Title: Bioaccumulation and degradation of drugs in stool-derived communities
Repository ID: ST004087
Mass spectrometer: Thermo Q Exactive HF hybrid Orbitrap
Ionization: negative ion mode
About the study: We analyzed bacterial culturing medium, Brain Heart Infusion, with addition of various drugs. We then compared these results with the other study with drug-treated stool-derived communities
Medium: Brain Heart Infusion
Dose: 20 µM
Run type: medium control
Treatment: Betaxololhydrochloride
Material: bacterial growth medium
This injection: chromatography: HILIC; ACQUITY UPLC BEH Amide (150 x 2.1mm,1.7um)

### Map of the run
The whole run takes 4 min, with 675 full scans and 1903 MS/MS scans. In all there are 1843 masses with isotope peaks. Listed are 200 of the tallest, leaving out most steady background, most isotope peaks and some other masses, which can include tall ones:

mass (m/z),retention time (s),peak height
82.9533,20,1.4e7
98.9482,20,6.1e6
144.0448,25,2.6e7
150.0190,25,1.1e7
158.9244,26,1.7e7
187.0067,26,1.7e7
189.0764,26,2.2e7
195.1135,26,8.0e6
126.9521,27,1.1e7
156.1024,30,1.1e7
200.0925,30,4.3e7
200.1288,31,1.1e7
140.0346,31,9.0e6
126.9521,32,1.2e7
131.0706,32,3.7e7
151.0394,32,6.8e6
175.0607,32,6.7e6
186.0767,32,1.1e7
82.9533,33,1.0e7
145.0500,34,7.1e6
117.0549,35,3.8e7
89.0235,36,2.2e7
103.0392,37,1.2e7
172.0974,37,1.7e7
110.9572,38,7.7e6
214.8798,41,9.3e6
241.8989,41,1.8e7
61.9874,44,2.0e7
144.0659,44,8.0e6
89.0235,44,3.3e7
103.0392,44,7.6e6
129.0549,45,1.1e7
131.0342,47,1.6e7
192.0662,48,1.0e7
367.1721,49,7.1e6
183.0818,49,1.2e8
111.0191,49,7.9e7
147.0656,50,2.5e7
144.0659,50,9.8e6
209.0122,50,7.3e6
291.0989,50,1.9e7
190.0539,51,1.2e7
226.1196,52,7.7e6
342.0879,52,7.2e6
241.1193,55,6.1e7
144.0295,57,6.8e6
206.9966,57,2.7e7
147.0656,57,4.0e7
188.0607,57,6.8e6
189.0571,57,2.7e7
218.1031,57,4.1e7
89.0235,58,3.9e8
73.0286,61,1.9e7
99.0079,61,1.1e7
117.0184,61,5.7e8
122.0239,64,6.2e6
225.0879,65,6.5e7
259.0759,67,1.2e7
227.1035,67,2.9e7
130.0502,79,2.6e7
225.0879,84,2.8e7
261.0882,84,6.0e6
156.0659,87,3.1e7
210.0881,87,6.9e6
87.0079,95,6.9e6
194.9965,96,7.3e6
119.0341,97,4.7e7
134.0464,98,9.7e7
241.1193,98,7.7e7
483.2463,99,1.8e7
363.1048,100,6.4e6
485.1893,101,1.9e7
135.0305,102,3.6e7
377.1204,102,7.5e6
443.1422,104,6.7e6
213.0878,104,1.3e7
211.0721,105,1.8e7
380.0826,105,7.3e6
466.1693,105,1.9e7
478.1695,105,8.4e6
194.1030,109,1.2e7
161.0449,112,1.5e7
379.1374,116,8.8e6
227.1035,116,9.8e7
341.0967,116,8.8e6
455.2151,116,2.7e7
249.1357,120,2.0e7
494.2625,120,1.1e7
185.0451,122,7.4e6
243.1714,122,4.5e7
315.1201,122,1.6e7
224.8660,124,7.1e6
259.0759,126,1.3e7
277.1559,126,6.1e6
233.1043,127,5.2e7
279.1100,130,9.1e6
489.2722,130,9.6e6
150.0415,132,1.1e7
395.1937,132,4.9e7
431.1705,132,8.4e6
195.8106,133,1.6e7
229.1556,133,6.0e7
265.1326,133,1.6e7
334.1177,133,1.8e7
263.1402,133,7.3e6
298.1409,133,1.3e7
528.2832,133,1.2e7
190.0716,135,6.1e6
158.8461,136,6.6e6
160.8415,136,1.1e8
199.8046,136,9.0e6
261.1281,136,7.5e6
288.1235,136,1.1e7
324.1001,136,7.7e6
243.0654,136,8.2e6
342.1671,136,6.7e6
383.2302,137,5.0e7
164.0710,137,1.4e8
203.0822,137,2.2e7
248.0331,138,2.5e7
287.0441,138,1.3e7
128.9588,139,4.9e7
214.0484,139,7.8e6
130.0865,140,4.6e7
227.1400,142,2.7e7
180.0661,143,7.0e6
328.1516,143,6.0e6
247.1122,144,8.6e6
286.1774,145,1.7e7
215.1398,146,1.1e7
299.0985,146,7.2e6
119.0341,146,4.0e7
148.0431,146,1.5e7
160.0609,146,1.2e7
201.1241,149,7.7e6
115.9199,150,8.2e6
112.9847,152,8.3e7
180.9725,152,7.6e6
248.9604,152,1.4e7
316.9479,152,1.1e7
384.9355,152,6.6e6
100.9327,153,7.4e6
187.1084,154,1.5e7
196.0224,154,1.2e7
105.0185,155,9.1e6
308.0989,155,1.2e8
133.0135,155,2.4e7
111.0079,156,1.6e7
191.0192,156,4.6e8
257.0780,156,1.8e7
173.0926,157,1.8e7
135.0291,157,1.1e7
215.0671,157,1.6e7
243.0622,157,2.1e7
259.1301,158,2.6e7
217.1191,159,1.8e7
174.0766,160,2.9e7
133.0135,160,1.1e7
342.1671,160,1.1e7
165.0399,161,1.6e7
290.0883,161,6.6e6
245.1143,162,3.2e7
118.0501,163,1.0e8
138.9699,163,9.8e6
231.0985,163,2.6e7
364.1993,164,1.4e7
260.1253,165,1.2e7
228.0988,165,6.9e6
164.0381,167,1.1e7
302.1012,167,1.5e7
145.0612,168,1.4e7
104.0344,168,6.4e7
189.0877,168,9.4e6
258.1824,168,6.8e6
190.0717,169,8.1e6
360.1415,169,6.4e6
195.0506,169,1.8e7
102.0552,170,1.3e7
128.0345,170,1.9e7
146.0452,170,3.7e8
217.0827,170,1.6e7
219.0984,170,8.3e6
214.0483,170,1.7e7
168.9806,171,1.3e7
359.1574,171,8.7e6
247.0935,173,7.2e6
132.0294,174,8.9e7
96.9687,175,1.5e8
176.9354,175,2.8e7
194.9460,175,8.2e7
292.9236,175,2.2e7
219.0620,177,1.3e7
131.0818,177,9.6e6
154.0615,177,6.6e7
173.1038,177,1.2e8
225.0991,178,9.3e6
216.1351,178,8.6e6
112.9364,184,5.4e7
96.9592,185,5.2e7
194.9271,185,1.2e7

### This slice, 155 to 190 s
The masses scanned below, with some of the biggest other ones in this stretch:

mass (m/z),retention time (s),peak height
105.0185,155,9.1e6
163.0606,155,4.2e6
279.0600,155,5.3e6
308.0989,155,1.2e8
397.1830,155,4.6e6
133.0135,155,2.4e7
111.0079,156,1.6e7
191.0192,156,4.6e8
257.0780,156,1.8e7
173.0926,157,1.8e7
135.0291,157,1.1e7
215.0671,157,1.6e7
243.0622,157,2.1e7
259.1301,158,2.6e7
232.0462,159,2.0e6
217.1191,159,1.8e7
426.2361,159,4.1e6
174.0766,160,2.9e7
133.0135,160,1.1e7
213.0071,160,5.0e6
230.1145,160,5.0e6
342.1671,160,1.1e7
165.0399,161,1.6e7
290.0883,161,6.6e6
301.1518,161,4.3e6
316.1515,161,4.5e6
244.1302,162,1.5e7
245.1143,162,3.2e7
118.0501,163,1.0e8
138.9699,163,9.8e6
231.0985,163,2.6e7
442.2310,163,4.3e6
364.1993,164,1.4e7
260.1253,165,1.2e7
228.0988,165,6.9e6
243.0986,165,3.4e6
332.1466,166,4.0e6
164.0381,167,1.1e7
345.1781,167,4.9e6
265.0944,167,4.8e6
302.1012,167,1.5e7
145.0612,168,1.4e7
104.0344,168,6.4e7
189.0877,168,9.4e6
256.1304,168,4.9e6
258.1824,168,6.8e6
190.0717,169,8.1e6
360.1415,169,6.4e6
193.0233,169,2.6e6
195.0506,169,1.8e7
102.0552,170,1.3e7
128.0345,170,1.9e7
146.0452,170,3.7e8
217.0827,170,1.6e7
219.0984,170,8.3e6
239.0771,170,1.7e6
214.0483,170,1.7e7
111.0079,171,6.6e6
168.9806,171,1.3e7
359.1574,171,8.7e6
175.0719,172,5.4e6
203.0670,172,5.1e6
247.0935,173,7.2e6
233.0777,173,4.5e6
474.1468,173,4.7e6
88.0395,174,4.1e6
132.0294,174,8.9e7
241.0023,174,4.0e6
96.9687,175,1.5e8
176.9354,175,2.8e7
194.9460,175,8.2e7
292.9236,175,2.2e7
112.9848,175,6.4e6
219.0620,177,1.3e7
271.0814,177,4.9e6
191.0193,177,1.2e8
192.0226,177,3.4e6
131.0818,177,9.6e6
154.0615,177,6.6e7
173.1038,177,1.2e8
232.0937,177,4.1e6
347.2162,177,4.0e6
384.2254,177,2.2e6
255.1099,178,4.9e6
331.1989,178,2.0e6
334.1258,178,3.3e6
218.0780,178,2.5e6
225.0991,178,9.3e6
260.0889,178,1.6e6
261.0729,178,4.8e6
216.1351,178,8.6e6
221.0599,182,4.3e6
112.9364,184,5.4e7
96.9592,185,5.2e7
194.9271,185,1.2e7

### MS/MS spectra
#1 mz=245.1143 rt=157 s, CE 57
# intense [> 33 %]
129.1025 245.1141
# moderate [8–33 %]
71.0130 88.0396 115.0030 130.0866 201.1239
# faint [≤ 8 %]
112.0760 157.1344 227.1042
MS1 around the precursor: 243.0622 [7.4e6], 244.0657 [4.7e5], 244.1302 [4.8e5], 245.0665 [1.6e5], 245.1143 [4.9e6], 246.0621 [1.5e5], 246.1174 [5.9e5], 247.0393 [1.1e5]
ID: The ion is C10H17N2O5-. Estimated probability 1.00. Likely class: Carboxylic acids and derivatives.
Fragment ions:
245.1141: C10H17N2O5- precursor
227.1042: C10H15N2O4- (H2O lost)
201.1239: C9H17N2O3- (CO2 lost)
157.1344: C8H17N2O- (C2O4 lost)
130.0866: C6H12NO2-
129.1025: C6H13N2O-
115.0030: C4H3O4-
112.0760: C6H10NO-
88.0396: C3H6NO2-
71.0130: C3H3O2-

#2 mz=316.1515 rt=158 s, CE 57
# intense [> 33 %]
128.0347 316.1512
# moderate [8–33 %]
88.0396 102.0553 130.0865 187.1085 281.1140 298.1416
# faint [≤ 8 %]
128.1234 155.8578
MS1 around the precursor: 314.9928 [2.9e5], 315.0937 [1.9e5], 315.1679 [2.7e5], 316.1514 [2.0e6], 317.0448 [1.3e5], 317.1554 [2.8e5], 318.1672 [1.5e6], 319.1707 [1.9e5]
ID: Ion C13H22N3O6-, likely [M-H]- of C13H23N3O6; structure open. Estimated probability 0.97. Likely class: Polypeptides.
Fragment ions:
316.1512: C13H22N3O6- precursor
298.1416: C13H20N3O5- (H2O lost)
281.1140: C13H17N2O5- (H2O + NH3 lost)
187.1085: C8H15N2O3-
130.0865: C6H12NO2-
128.0347: C5H6NO3-
102.0553: C4H8NO2-
88.0396: C3H6NO2-
Candidates for C13H23N3O6 [M-H]-, with the chance of each:
Leu-Gly-Glu, CC(C)CC(N)C(=O)NCC(=O)NC(CCC(=O)O)C(=O)O: 0.04
Gly-Ile-Glu, CCC(C)C(NC(=O)CN)C(=O)NC(CCC(=O)O)C(=O)O: 0.04
Gly-Leu-Glu, CC(C)CC(NC(=O)CN)C(=O)NC(CCC(=O)O)C(=O)O: 0.03
something else: 0.89

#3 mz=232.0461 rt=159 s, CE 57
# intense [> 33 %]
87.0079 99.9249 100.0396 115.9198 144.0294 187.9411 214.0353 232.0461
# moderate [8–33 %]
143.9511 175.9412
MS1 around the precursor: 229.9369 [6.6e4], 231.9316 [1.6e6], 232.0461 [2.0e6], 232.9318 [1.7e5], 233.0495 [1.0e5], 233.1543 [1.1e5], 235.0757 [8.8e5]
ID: The ion is C8H10NO7-. Estimated probability 0.99.
Fragment ions:
232.0461: C8H10NO7- precursor
214.0353: C8H8NO6- (H2O lost)
144.0294: C5H6NO4- (C3H4O3 lost)
100.0396: C4H6NO2-
87.0079: C3H3O3-

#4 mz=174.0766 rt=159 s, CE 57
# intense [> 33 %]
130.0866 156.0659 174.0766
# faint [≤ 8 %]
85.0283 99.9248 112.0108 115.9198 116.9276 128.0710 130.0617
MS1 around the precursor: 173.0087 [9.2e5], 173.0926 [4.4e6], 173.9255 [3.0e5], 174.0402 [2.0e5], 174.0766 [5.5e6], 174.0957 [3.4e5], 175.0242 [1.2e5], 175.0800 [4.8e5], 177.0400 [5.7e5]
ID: The ion is C7H12NO4-. Estimated probability 1.00.
Fragment ions:
174.0766: C7H12NO4- precursor
156.0659: C7H10NO3- (H2O lost)
130.0866: C6H12NO2- (CO2 lost)

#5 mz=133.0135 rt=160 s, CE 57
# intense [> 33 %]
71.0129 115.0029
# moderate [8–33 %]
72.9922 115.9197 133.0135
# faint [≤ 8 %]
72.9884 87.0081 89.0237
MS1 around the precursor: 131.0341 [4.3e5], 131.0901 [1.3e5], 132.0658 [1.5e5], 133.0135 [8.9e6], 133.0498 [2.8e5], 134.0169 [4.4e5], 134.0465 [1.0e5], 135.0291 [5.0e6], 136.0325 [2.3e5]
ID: The ion is C4H5O5-. Estimated probability 0.92.
Fragment ions:
133.0135: C4H5O5- precursor
115.0029: C4H3O4- (H2O lost)
89.0237: C3H5O3- (CO2 lost)
72.9922: C2HO3- (C2H4O2 lost)
71.0129: C3H3O2- (CH2O3 lost)

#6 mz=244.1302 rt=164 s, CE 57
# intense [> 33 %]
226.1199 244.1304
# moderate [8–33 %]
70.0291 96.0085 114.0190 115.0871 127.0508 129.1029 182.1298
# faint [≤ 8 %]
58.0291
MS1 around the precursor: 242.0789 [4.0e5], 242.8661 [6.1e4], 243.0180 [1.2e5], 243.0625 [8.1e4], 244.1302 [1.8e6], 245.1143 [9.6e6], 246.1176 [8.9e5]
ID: The ion is C10H18N3O4-. Estimated probability 1.00. Likely class: Carboxylic acids and derivatives.
Fragment ions:
244.1304: C10H18N3O4- precursor
226.1199: C10H16N3O3- (H2O lost)
182.1298: C9H16N3O- (CH2O3 lost)
129.1029: C6H13N2O-
127.0508: C5H7N2O2-
115.0871: C5H11N2O-
114.0190: C4H4NO3-
96.0085: C4H2NO2-
70.0291: C3H4NO-
58.0291: C2H4NO-

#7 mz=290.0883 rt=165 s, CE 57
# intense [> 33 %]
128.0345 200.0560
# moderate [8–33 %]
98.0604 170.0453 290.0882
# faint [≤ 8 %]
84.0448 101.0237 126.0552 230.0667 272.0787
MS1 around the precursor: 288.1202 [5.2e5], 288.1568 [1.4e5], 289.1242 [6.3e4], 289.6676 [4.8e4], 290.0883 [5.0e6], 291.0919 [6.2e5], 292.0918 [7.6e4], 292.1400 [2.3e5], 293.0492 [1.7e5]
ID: Ion C11H16NO8-, likely [M-H]- of C11H17NO8; structure open. Estimated probability 0.99. Likely class: Carboxylic acids and derivatives.
Fragment ions:
290.0882: C11H16NO8- precursor
230.0667: C9H12NO6- (C2H4O2 lost)
200.0560: C8H10NO5- (C3H6O3 lost)
170.0453: C7H8NO4-
128.0345: C5H6NO3-
98.0604: C5H8NO-

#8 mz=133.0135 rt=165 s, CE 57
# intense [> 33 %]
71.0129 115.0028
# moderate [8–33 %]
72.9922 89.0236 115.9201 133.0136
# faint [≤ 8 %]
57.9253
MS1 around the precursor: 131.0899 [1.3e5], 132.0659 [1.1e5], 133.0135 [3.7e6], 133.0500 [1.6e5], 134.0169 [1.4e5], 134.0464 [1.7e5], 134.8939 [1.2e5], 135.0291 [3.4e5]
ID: The ion is C4H5O5-. Estimated probability 1.00. Likely class: Hydroxy acids and derivatives.
Fragment ions:
133.0136: C4H5O5- precursor
115.0028: C4H3O4- (H2O lost)
89.0236: C3H5O3- (CO2 lost)
72.9922: C2HO3- (C2H4O2 lost)
71.0129: C3H3O2- (CH2O3 lost)

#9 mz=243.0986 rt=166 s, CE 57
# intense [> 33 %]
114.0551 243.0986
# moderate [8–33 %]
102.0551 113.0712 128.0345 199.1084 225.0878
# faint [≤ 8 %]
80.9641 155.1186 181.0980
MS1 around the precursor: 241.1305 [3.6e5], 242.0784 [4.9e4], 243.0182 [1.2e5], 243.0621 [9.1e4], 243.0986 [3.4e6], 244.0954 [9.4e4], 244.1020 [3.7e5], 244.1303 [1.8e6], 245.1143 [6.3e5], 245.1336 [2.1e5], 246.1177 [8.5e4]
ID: The ion is C10H15N2O5-. Estimated probability 1.00.
Fragment ions:
243.0986: C10H15N2O5- precursor
225.0878: C10H13N2O4- (H2O lost)
199.1084: C9H15N2O3- (CO2 lost)
181.0980: C9H13N2O2- (CH2O3 lost)
155.1186: C8H15N2O- (C2O4 lost)
128.0345: C5H6NO3-
114.0551: C5H8NO2-
113.0712: C5H9N2O-
102.0551: C4H8NO2-

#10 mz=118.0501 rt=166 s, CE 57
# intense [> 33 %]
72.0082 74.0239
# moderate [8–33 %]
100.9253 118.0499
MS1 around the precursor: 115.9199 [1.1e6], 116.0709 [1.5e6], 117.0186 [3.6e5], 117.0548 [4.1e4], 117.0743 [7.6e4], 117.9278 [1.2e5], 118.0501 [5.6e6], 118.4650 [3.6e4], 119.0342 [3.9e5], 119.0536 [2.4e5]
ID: threonine, CC(O)C(N)C(=O)O; C4H9NO3, [M-H]-. No standard was run. Estimated probability 0.93.
Fragment ions:
118.0499: C4H8NO3- precursor
74.0239: C2H4NO2- glycinate
72.0082: C2H2NO2- (C2H6O lost)
Candidates for C4H9NO3 [M-H]-, with the chance of each:
threonine, CC(O)C(N)C(=O)O: 0.93
something else: 0.07

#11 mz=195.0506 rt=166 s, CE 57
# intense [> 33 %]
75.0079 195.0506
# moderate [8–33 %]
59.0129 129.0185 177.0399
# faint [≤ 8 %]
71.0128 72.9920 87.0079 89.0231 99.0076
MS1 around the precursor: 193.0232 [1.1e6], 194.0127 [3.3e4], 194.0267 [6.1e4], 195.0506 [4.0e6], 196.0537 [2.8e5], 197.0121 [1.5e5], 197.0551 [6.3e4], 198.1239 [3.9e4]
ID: C6H12O7, [M-H]-: Gluconic acid or an isomer (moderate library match). C(O)(C(O)C(=O)O)C(O)C(O)CO.
Fragment ions:
195.0506: C6H11O7- precursor
177.0399: C6H9O6- (H2O lost)
129.0185: C5H5O4-
99.0076: C4H3O3-
89.0231: C3H5O3-
87.0079: C3H3O3-
75.0079: C2H3O3-
72.9920: C2HO3-
71.0128: C3H3O2-
59.0129: C2H3O2-

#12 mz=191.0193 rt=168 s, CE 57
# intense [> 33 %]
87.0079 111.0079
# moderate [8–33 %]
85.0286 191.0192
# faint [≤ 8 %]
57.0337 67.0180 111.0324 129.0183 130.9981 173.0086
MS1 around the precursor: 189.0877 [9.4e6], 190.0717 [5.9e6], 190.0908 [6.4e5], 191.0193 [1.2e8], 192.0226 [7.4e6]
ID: Putatively Citric acid (C6H8O7, [M-H]-): O=C(O)CC(O)(CC(=O)O)C(=O)O.
Fragment ions:
191.0192: C6H7O7- precursor
173.0086: C6H5O6- (H2O lost)
130.9981: C4H3O5- (C2H4O2 lost)
129.0183: C5H5O4- (CH2O3 lost)
111.0079: C5H3O3- (CH4O4 lost)
87.0079: C3H3O3-
85.0286: C4H5O2-
67.0180: C4H3O-
57.0337: C3H5O-

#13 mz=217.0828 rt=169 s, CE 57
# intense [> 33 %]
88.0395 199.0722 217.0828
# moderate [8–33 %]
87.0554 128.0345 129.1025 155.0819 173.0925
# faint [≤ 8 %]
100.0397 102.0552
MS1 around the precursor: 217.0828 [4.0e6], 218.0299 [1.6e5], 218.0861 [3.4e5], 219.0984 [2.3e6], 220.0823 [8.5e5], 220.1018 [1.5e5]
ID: The ion is C8H13N2O5-. Estimated probability 1.00.
Fragment ions:
217.0828: C8H13N2O5- precursor
199.0722: C8H11N2O4- (H2O lost)
173.0925: C7H13N2O3- (CO2 lost)
155.0819: C7H11N2O2- (CH2O3 lost)
129.1025: C6H13N2O- (C2O4 lost)
128.0345: C5H6NO3- (C3H7NO2 lost)
102.0552: C4H8NO2-
100.0397: C4H6NO2-
88.0395: C3H6NO2-
87.0554: C3H7N2O-

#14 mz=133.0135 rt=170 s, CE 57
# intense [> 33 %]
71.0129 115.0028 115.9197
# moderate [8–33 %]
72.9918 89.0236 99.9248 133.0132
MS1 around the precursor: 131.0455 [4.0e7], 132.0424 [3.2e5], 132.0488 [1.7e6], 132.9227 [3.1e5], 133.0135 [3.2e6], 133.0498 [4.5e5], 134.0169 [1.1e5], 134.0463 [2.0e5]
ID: The ion is C4H5O5-. Estimated probability 0.92.
Fragment ions:
133.0132: C4H5O5- precursor
115.0028: C4H3O4- (H2O lost)
89.0236: C3H5O3- (CO2 lost)
72.9918: C2HO3- (C2H4O2 lost)
71.0129: C3H3O2- (CH2O3 lost)

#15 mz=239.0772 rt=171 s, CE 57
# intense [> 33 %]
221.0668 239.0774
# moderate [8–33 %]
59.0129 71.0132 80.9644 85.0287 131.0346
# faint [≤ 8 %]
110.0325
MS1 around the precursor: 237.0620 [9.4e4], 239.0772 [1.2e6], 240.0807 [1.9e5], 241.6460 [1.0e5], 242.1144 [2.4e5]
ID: Ion C8H15O8-, likely [M-H]- of C8H16O8; structure open. Estimated probability 0.96.
Fragment ions:
239.0774: C8H15O8- precursor
221.0668: C8H13O7- (H2O lost)
131.0346: C5H7O4-
85.0287: C4H5O2-
71.0132: C3H3O2-
59.0129: C2H3O2-
Candidates for C8H16O8 [M-H]-, with the chance of each:
2,4,5,6,7,8-hexahydroxyoctanoic acid, O=C(O)C(O)CC(O)C(O)C(O)C(O)CO (in silico): 0.09
3,4,5,6,7,8-hexahydroxyoctanoic acid, O=C(O)CC(O)C(O)C(O)C(O)C(O)CO: 0.05
O=C(O)C(O)(CC(O)CO)C(O)C(O)CO (in silico): 0.03
something else: 0.83

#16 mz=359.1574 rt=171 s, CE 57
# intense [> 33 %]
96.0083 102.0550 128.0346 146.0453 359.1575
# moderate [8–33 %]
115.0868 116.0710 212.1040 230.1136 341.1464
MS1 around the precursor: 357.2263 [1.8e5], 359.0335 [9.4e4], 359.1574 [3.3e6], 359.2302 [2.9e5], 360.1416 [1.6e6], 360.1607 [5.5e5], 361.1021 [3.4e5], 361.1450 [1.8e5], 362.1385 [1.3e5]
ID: The ion is C14H23N4O7-. Estimated probability 0.97.
Fragment ions:
359.1575: C14H23N4O7- precursor
341.1464: C14H21N4O6- (H2O lost)
230.1136: C9H16N3O4-
146.0453: C5H8NO4-
128.0346: C5H6NO3-
116.0710: C5H10NO2-
115.0868: C5H11N2O-
102.0550: C4H8NO2-
96.0083: C4H2NO2-

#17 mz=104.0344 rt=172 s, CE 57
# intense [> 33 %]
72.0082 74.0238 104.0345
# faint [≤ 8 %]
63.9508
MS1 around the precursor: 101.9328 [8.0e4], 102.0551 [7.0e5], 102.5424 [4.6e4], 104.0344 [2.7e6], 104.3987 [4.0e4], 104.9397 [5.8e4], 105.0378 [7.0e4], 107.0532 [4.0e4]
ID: The ion is C3H6NO3-. Possibly formed in the source. Estimated probability 0.92.
Fragment ions:
104.0345: C3H6NO3- precursor
74.0238: C2H4NO2- (CH2O lost)
72.0082: C2H2NO2- (CH4O lost)

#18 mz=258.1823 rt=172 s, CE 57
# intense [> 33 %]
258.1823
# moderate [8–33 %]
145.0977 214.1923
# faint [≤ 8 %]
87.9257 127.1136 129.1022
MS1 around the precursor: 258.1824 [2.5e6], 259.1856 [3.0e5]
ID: Ion C12H24N3O3-, likely [M-H]- of C12H25N3O3; structure open. Estimated probability 0.99. Likely class: Carboxylic acids and derivatives.
Fragment ions:
258.1823: C12H24N3O3- precursor
214.1923: C11H24N3O- (CO2 lost)
145.0977: C6H13N2O2-
129.1022: C6H13N2O-
Candidates for C12H25N3O3 [M-H]-, with the chance of each:
isoleucyl-lysine, CCC(C)C(N)C(=O)NC(CCCCN)C(=O)O: 0.19
leucyllysine, CC(C)CC(N)C(=O)NC(CCCCN)C(=O)O: 0.12
2-amino-6-(6-aminohexanoylamino)hexanoic acid, NCCCCCC(=O)NCCCCC(N)C(=O)O: 0.04
something else: 0.65

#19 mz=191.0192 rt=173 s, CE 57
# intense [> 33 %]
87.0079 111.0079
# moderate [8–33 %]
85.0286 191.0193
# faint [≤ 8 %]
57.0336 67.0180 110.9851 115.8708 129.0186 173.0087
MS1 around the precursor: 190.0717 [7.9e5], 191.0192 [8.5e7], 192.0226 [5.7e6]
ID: [M-H]-, C6H8O7, O=C(O)CC(O)(CC(=O)O)C(=O)O, Citric acid [level 2].
Fragment ions:
191.0193: C6H7O7- precursor
173.0087: C6H5O6- (H2O lost)
129.0186: C5H5O4- (CH2O3 lost)
111.0079: C5H3O3- (CH4O4 lost)
87.0079: C3H3O3-
85.0286: C4H5O2-
57.0336: C3H5O-

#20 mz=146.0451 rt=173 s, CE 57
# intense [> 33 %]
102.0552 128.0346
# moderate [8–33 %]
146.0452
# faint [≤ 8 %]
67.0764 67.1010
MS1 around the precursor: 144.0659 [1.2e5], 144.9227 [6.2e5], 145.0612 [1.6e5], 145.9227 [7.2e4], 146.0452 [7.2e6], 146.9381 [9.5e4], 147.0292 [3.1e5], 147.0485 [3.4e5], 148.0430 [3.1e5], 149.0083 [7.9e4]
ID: The ion is C5H8NO4-. Possibly formed in the source. Estimated probability 1.00.
Fragment ions:
146.0452: C5H8NO4- precursor
128.0346: C5H6NO3- (H2O lost)
102.0552: C4H8NO2- (CO2 lost)

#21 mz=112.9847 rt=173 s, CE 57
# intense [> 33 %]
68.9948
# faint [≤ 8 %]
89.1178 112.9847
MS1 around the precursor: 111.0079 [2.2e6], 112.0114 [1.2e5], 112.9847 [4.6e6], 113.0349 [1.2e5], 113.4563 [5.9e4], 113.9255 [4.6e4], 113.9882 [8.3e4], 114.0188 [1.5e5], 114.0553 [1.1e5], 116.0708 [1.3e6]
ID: Ion C2F3O2-, likely [M-H]- of C2HF3O2; structure open. Estimated probability 0.97.
Fragment ions:
112.9847: C2F3O2- precursor
68.9948: CF3- (CO2 lost)
Candidates for C2HF3O2 [M-H]-, with the chance of each:
Trifluoroacetic acid, O=C(O)C(F)(F)F: 0.47
2,2-difluoro-2-hydroxyacetyl fluoride, O=C(F)C(O)(F)F: 0.05
something else: 0.48

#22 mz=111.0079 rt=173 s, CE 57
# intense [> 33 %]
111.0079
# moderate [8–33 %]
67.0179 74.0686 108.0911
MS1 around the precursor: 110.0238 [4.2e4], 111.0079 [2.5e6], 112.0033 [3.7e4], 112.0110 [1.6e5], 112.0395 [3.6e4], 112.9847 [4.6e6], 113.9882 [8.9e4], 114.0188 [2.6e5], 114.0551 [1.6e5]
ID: Ion C5H3O3-, likely [M-H]- of C5H4O3; structure open. Estimated probability 0.90.
Fragment ions:
111.0079: C5H3O3- precursor
67.0179: C4H3O- (CO2 lost)
Candidates for C5H4O3 [M-H]-, with the chance of each:
3-Furoic acid, O=C(O)c1ccoc1: 0.36
2-Furoic acid, O=C(O)c1ccco1: 0.06
something else: 0.58

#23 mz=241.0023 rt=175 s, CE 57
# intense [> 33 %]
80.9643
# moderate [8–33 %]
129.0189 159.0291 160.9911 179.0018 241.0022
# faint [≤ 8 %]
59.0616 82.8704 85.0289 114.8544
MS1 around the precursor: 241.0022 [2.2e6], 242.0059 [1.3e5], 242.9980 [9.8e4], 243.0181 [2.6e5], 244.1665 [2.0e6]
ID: The ion is C6H9O8S-. Estimated probability 1.00.
Fragment ions:
241.0022: C6H9O8S- precursor
179.0018: C5H7O5S- (CH2O3 lost)
160.9911: C5H5O4S- (CH4O4 lost)
159.0291: C6H7O5- (H2O3S lost)
129.0189: C5H5O4-
85.0289: C4H5O2-
80.9643: HO3S-

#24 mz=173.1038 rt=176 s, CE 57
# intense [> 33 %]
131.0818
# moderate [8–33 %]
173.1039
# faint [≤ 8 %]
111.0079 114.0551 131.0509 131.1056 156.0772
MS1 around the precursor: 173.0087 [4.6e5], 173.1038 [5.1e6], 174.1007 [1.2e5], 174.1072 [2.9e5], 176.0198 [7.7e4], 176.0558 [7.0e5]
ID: Arginine, NC(N)=NCCCC(N)C(=O)O; C6H14N4O2, [M-H]-. No standard was run. Estimated probability 0.92.
Fragment ions:
173.1039: C6H13N4O2- precursor
131.0818: C5H11N2O2- (CH2N2 lost)
Candidates for C6H14N4O2 [M-H]-, with the chance of each:
Arginine, NC(N)=NCCCC(N)C(=O)O: 0.92
something else: 0.08

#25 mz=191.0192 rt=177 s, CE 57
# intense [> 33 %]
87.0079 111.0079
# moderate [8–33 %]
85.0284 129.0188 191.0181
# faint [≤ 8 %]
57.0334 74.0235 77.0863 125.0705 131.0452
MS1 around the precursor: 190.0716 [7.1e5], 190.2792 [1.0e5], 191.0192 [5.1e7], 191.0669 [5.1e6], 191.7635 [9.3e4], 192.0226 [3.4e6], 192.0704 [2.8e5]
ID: Putatively Citric acid (C6H8O7, [M-H]-): O=C(O)CC(O)(CC(=O)O)C(=O)O.
Fragment ions:
191.0181: C6H7O7- precursor
129.0188: C5H5O4- (CH2O3 lost)
111.0079: C5H3O3- (CH4O4 lost)
87.0079: C3H3O3-
85.0284: C4H5O2-
57.0334: C3H5O-

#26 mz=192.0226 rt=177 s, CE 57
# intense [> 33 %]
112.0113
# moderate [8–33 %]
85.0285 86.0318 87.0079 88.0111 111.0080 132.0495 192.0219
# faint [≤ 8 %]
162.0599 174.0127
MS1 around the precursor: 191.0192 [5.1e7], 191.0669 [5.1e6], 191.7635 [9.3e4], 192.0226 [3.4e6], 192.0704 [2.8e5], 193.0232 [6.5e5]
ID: The ion is C6H7O7-. What was isolated is the M+1 isotope of that ion.

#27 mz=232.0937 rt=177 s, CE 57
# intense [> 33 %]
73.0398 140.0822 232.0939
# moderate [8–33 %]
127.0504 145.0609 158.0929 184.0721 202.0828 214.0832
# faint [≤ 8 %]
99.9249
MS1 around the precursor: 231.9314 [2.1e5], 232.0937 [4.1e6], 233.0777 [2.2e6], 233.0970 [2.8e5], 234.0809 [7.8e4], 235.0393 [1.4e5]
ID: The ion is C8H14N3O5-. Estimated probability 1.00.
Fragment ions:
232.0939: C8H14N3O5- precursor
214.0832: C8H12N3O4- (H2O lost)
202.0828: C7H12N3O4- (CH2O lost)
184.0721: C7H10N3O3- (CH4O2 lost)
158.0929: C6H12N3O2- (C2H2O3 lost)
145.0609: C5H9N2O3- (C3H5NO2 lost)
140.0822: C6H10N3O- (C2H4O4 lost)
127.0504: C5H7N2O2-
73.0398: C2H5N2O-

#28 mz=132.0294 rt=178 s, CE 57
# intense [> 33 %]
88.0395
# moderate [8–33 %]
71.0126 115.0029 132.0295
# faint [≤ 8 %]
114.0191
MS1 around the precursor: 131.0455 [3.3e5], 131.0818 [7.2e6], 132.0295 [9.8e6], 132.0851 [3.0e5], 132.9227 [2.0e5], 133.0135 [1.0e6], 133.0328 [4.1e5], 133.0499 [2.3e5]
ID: The ion is C4H6NO4-. Estimated probability 0.92. Likely class: Carboxylic acids and derivatives. Possibly formed in the source.
Fragment ions:
132.0295: C4H6NO4- precursor
115.0029: C4H3O4- (NH3 lost)
88.0395: C3H6NO2- (CO2 lost)
71.0126: C3H3O2- (CH3NO2 lost)

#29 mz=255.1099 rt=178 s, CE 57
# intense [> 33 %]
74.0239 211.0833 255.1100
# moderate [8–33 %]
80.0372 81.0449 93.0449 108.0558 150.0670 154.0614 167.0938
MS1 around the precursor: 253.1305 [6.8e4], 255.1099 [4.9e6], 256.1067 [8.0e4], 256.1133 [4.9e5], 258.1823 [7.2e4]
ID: The ion is C10H15N4O4-. Estimated probability 1.00.
Fragment ions:
255.1100: C10H15N4O4- precursor
154.0614: C6H8N3O2-
150.0670: C7H8N3O-
108.0558: C5H6N3-
93.0449: C5H5N2-
81.0449: C4H5N2-
74.0239: C2H4NO2-

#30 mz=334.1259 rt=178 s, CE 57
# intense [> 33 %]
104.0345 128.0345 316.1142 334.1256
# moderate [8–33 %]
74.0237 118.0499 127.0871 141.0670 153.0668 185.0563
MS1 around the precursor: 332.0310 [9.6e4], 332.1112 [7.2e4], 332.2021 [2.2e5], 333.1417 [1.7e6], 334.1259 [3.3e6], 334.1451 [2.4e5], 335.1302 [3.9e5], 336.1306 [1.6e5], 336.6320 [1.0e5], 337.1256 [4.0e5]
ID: Tentatively Thr-Glu-Ser, CC(O)C(N)C(=O)NC(CCC(=O)O)C(=O)NC(CO)C(=O)O or a related isomer (C12H21N3O8, [M-H]-). Estimated probability 0.56.
Fragment ions:
334.1256: C12H20N3O8- precursor
316.1142: C12H18N3O7- (H2O lost)
185.0563: C7H9N2O4-
153.0668: C7H9N2O2-
141.0670: C6H9N2O2-
128.0345: C5H6NO3-
127.0871: C6H11N2O-
118.0499: C4H8NO3-
104.0345: C3H6NO3-
74.0237: C2H4NO2-

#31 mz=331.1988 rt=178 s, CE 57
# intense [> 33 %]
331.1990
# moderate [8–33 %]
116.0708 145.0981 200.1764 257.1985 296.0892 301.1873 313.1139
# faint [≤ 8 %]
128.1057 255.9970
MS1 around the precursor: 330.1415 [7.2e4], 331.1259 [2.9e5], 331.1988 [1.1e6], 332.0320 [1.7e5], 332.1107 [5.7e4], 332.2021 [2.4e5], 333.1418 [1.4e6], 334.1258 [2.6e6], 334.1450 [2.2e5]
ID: Ion formula probably C14H27N4O5-. Estimated probability 0.68.
Fragment ions:
331.1990: C14H27N4O5- precursor
301.1873: C13H25N4O4- (CH2O lost)
200.1764: C10H22N3O-
145.0981: C6H13N2O2-
116.0708: C5H10NO2-

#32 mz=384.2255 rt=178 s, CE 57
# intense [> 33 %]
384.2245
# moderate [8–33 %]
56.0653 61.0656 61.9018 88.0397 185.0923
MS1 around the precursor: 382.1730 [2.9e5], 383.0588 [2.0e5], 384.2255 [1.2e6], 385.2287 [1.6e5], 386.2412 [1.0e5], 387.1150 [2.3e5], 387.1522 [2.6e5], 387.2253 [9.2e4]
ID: Ion C17H30N5O5-, likely [M-H]- of C17H31N5O5; structure open. A better scan would help confirm this. Estimated probability 0.89.
Fragment ions:
384.2245: C17H30N5O5- precursor
185.0923: C8H13N2O3-
88.0397: C3H6NO2-
61.0656: C3H9O-
Candidates for C17H31N5O5 [M-H]-, with the chance of each:
CC(NC(=O)C1CCCN1C(=O)C(C)NC(=O)C(N)CCCCN)C(=O)O (in silico): 0.09
CC(N)C(=O)NC(CCCCN)C(=O)N1CCCC1C(=O)NC(C)C(=O)O (in silico): 0.03
something else: 0.88

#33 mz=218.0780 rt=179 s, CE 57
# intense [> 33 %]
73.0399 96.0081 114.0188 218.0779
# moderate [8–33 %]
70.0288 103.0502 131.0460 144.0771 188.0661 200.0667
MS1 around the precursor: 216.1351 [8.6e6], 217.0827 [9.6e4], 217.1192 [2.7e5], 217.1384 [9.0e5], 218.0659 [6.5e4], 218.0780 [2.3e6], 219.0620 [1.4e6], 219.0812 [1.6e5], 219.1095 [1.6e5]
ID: The ion is C7H12N3O5-. Estimated probability 1.00.
Fragment ions:
218.0779: C7H12N3O5- precursor
200.0667: C7H10N3O4- (H2O lost)
188.0661: C6H10N3O4- (CH2O lost)
144.0771: C5H10N3O2- (C2H2O3 lost)
131.0460: C4H7N2O3- (C3H5NO2 lost)
114.0188: C4H4NO3-
103.0502: C3H7N2O2-
96.0081: C4H2NO2-
73.0399: C2H5N2O-
70.0288: C3H4NO-

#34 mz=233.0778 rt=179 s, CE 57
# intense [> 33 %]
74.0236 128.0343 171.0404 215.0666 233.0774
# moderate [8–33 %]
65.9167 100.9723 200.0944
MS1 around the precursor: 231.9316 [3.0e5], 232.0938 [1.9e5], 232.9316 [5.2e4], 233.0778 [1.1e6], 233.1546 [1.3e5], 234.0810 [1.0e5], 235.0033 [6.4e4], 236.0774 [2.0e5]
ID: Ion formula probably C8H13N2O6-. Estimated probability 0.85.
Fragment ions:
233.0774: C8H13N2O6- precursor
215.0666: C8H11N2O5- (H2O lost)
171.0404: C6H7N2O4- (C2H6O2 lost)
128.0343: C5H6NO3-
74.0236: C2H4NO2-
Candidates for C8H14N2O6 [M-H]-, with the chance of each:
NC(CCC(=O)NC(CO)C(=O)O)C(=O)O: 0.15
H-glu-ser-oh, NC(CCC(=O)O)C(=O)NC(CO)C(=O)O: 0.09
NC(CO)C(=O)OC(=O)C(N)CCC(=O)O: 0.09
aspartylthreonine, CC(O)C(NC(=O)C(N)CC(=O)O)C(=O)O: 0.09
something else: 0.58

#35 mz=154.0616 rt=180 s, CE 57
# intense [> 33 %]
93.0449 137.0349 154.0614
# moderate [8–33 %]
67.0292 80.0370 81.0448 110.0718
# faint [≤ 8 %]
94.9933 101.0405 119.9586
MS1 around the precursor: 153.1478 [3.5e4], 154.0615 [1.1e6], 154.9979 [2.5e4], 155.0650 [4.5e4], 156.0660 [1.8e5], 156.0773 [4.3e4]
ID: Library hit: histidine; C6H9N3O2; [M-H]-; NC(Cc1cnc[nH]1)C(=O)O.
Fragment ions:
154.0614: C6H8N3O2- precursor
137.0349: C6H5N2O2- (NH3 lost)
110.0718: C5H8N3- (CO2 lost)
93.0449: C5H5N2- (CH3NO2 lost)
81.0448: C4H5N2- (C2H3NO2 lost)

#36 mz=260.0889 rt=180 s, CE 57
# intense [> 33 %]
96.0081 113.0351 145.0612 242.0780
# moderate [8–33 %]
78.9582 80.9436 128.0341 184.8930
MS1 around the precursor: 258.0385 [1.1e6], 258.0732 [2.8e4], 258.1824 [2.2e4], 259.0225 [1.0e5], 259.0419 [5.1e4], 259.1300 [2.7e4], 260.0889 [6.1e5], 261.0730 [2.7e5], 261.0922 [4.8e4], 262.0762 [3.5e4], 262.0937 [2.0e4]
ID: Ion C9H14N3O6-, likely [M-H]- of C9H15N3O6; structure open. Estimated probability 0.98.
Fragment ions:
242.0780: C9H12N3O5- (H2O lost)
145.0612: C5H9N2O3-
128.0341: C5H6NO3-
113.0351: C4H5N2O2-
96.0081: C4H2NO2-
Candidates for C9H15N3O6 [M-H]-, with the chance of each:
aspartylglutamine, NC(=O)CCC(NC(=O)C(N)CC(=O)O)C(=O)O: 0.45
Asn-Glu, NC(=O)CC(N)C(=O)NC(CCC(=O)O)C(=O)O: 0.05
glu-asn, NC(=O)CC(NC(=O)C(N)CCC(=O)O)C(=O)O: 0.04
gamma-Glutamylasparagine, NC(=O)CC(NC(=O)CCC(N)C(=O)O)C(=O)O: 0.04
something else: 0.42

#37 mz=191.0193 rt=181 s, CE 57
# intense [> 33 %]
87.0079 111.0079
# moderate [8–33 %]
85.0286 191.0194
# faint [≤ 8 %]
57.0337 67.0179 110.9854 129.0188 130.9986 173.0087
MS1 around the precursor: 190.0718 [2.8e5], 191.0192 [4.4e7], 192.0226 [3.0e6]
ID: [M-H]- of Citric acid (C6H8O7); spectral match. O=C(O)CC(O)(CC(=O)O)C(=O)O.
Fragment ions:
191.0194: C6H7O7- precursor
173.0087: C6H5O6- (H2O lost)
130.9986: C4H3O5- (C2H4O2 lost)
129.0188: C5H5O4- (CH2O3 lost)
111.0079: C5H3O3- (CH4O4 lost)
87.0079: C3H3O3-
85.0286: C4H5O2-
57.0337: C3H5O-

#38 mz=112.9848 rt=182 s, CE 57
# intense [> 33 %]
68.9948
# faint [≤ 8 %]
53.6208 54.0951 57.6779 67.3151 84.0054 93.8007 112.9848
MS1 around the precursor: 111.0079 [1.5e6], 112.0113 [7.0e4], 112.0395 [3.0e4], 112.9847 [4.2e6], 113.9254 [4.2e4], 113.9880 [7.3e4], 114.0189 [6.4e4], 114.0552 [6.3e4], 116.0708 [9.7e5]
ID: Likely Trifluoroacetic acid, O=C(O)C(F)(F)F (C2HF3O2, [M-H]-). Estimated probability 0.77. Likely class: Carboxylic acids and derivatives. A better scan would help confirm this.
Fragment ions:
112.9848: C2F3O2- precursor
68.9948: CF3- (CO2 lost)
Candidates for C2HF3O2 [M-H]-, with the chance of each:
Trifluoroacetic acid, O=C(O)C(F)(F)F: 0.77
something else: 0.23

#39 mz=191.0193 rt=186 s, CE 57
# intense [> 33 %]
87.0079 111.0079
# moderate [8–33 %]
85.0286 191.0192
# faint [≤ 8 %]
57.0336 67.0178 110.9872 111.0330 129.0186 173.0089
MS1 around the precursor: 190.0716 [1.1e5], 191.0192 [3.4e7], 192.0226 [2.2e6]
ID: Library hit: Citric acid; C6H8O7; [M-H]-; O=C(O)CC(O)(CC(=O)O)C(=O)O.
Fragment ions:
191.0192: C6H7O7- precursor
173.0089: C6H5O6- (H2O lost)
129.0186: C5H5O4- (CH2O3 lost)
111.0079: C5H3O3- (CH4O4 lost)
87.0079: C3H3O3-
85.0286: C4H5O2-
57.0336: C3H5O-

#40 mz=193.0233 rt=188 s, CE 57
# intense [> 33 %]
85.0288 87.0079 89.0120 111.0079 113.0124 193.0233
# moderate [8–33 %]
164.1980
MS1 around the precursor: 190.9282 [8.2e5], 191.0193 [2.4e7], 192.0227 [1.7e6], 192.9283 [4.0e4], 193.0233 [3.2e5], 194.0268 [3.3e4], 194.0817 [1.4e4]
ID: Ion C6H6N2NaO4-, likely [M+Na-2H]- of C6H8N2O4; structure open. Estimated probability 0.87. Likely class: Carboxylic acids and derivatives. This ion alone may not settle the call.
Fragment ions:
193.0233: C6H6N2NaO4- precursor
111.0079: C5H3O3- (CH3N2NaO lost)
89.0120: C3H2N2Na-
87.0079: C3H3O3-
85.0288: C4H5O2-

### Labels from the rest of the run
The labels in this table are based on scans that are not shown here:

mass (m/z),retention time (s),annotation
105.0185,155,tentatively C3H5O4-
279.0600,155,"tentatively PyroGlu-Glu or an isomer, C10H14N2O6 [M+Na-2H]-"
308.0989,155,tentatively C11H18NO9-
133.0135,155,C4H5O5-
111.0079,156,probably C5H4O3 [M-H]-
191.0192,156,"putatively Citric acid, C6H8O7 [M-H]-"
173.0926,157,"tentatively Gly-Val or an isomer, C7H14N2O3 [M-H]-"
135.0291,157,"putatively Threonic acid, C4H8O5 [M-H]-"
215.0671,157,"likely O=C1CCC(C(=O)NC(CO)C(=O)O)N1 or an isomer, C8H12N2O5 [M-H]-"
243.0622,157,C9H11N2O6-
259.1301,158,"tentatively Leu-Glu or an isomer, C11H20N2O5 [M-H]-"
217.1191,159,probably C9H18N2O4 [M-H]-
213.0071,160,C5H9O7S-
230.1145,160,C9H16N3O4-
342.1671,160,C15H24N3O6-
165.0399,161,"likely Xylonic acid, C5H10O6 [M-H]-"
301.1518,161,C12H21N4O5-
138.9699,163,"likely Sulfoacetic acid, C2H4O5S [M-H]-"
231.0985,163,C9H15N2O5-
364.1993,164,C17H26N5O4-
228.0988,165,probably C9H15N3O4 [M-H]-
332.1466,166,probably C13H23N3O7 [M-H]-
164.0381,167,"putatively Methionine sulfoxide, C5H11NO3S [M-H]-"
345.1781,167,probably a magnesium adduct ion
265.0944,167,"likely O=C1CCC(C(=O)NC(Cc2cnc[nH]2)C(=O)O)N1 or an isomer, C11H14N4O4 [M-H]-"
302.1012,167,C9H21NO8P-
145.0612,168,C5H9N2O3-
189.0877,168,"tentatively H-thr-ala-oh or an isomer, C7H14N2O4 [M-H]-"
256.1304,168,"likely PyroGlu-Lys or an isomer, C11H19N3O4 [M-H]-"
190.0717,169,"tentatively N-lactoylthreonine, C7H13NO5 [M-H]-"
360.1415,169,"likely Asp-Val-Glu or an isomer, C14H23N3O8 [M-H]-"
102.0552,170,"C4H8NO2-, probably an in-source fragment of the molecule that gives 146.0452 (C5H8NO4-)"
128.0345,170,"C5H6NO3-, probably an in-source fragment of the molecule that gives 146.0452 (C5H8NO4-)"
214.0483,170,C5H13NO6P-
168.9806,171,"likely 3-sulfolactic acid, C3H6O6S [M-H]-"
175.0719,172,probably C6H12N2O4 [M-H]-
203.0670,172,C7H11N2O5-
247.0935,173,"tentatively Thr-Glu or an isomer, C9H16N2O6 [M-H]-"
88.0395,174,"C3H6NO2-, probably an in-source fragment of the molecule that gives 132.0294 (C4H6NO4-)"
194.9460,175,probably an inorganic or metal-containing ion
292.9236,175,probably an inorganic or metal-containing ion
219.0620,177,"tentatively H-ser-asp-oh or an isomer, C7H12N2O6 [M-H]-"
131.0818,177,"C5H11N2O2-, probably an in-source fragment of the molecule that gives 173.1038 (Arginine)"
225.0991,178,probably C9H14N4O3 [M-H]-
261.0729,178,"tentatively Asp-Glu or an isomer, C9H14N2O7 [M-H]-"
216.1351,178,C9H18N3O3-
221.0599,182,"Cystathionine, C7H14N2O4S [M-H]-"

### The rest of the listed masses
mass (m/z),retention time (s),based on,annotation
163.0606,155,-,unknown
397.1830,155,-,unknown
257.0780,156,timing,probably [M-H]- of the molecule that gives 279.0600 (tentatively PyroGlu-Glu or an isomer)
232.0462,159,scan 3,C8H10NO7-
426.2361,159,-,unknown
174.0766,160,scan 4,C7H12NO4-
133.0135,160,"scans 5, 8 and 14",C4H5O5-
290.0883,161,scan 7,probably C11H17NO8 [M-H]-
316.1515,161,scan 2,probably C13H23N3O6 [M-H]-
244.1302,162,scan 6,C10H18N3O4-
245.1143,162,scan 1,C10H17N2O5-
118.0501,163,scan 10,"threonine, C4H9NO3 [M-H]-"
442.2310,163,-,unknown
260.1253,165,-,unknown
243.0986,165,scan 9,C10H15N2O5-
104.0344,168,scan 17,C3H6NO3-
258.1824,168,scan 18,probably C12H25N3O3 [M-H]-
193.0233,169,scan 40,probably C6H8N2O4 [M+Na-2H]-
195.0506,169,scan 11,"tentatively Gluconic acid or an isomer, C6H12O7 [M-H]-"
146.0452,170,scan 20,C5H8NO4-
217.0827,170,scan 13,C8H13N2O5-
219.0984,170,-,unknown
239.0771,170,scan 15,probably C8H16O8 [M-H]-
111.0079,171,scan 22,probably C5H4O3 [M-H]-
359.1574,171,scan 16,C14H23N4O7-
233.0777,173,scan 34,tentatively C8H13N2O6-
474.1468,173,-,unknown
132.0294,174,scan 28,C4H6NO4-
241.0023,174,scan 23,C6H9O8S-
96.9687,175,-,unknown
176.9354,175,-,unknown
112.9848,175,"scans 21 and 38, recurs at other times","likely Trifluoroacetic acid, C2HF3O2 [M-H]-, usually a lab contaminant (perhaps background, or a peak's tail)"
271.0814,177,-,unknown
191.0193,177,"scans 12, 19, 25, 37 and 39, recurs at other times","putatively Citric acid, C6H8O7 [M-H]- (perhaps background, or a peak's tail)"
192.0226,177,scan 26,perhaps an isotope peak of C6H7O7-
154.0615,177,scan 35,"putatively histidine, C6H9N3O2 [M-H]-"
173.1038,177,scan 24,"Arginine, C6H14N4O2 [M-H]-"
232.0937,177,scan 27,C8H14N3O5-
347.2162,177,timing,probably [2M-H]- of the molecule that gives 173.1038 (Arginine)
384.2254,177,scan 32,probably C17H31N5O5 [M-H]-
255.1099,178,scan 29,C10H15N4O4-
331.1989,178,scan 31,tentatively C14H27N4O5-
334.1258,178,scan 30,"tentatively Thr-Glu-Ser or an isomer, C12H21N3O8 [M-H]-"
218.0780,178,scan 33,C7H12N3O5-
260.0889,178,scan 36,probably C9H15N3O6 [M-H]-
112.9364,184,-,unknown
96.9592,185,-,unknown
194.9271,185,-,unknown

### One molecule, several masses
- At 155 s, 2 masses probably come from one molecule, tentatively PyroGlu-Glu or an isomer (C10H14N2O6): 279.0600 [M+Na-2H]- and 257.0780 [M-H]-.
- At 177 s, 3 masses probably come from one molecule, Arginine (C6H14N4O2): 173.1038 [M-H]-, 347.2162 [2M-H]- and 131.0818 fragment.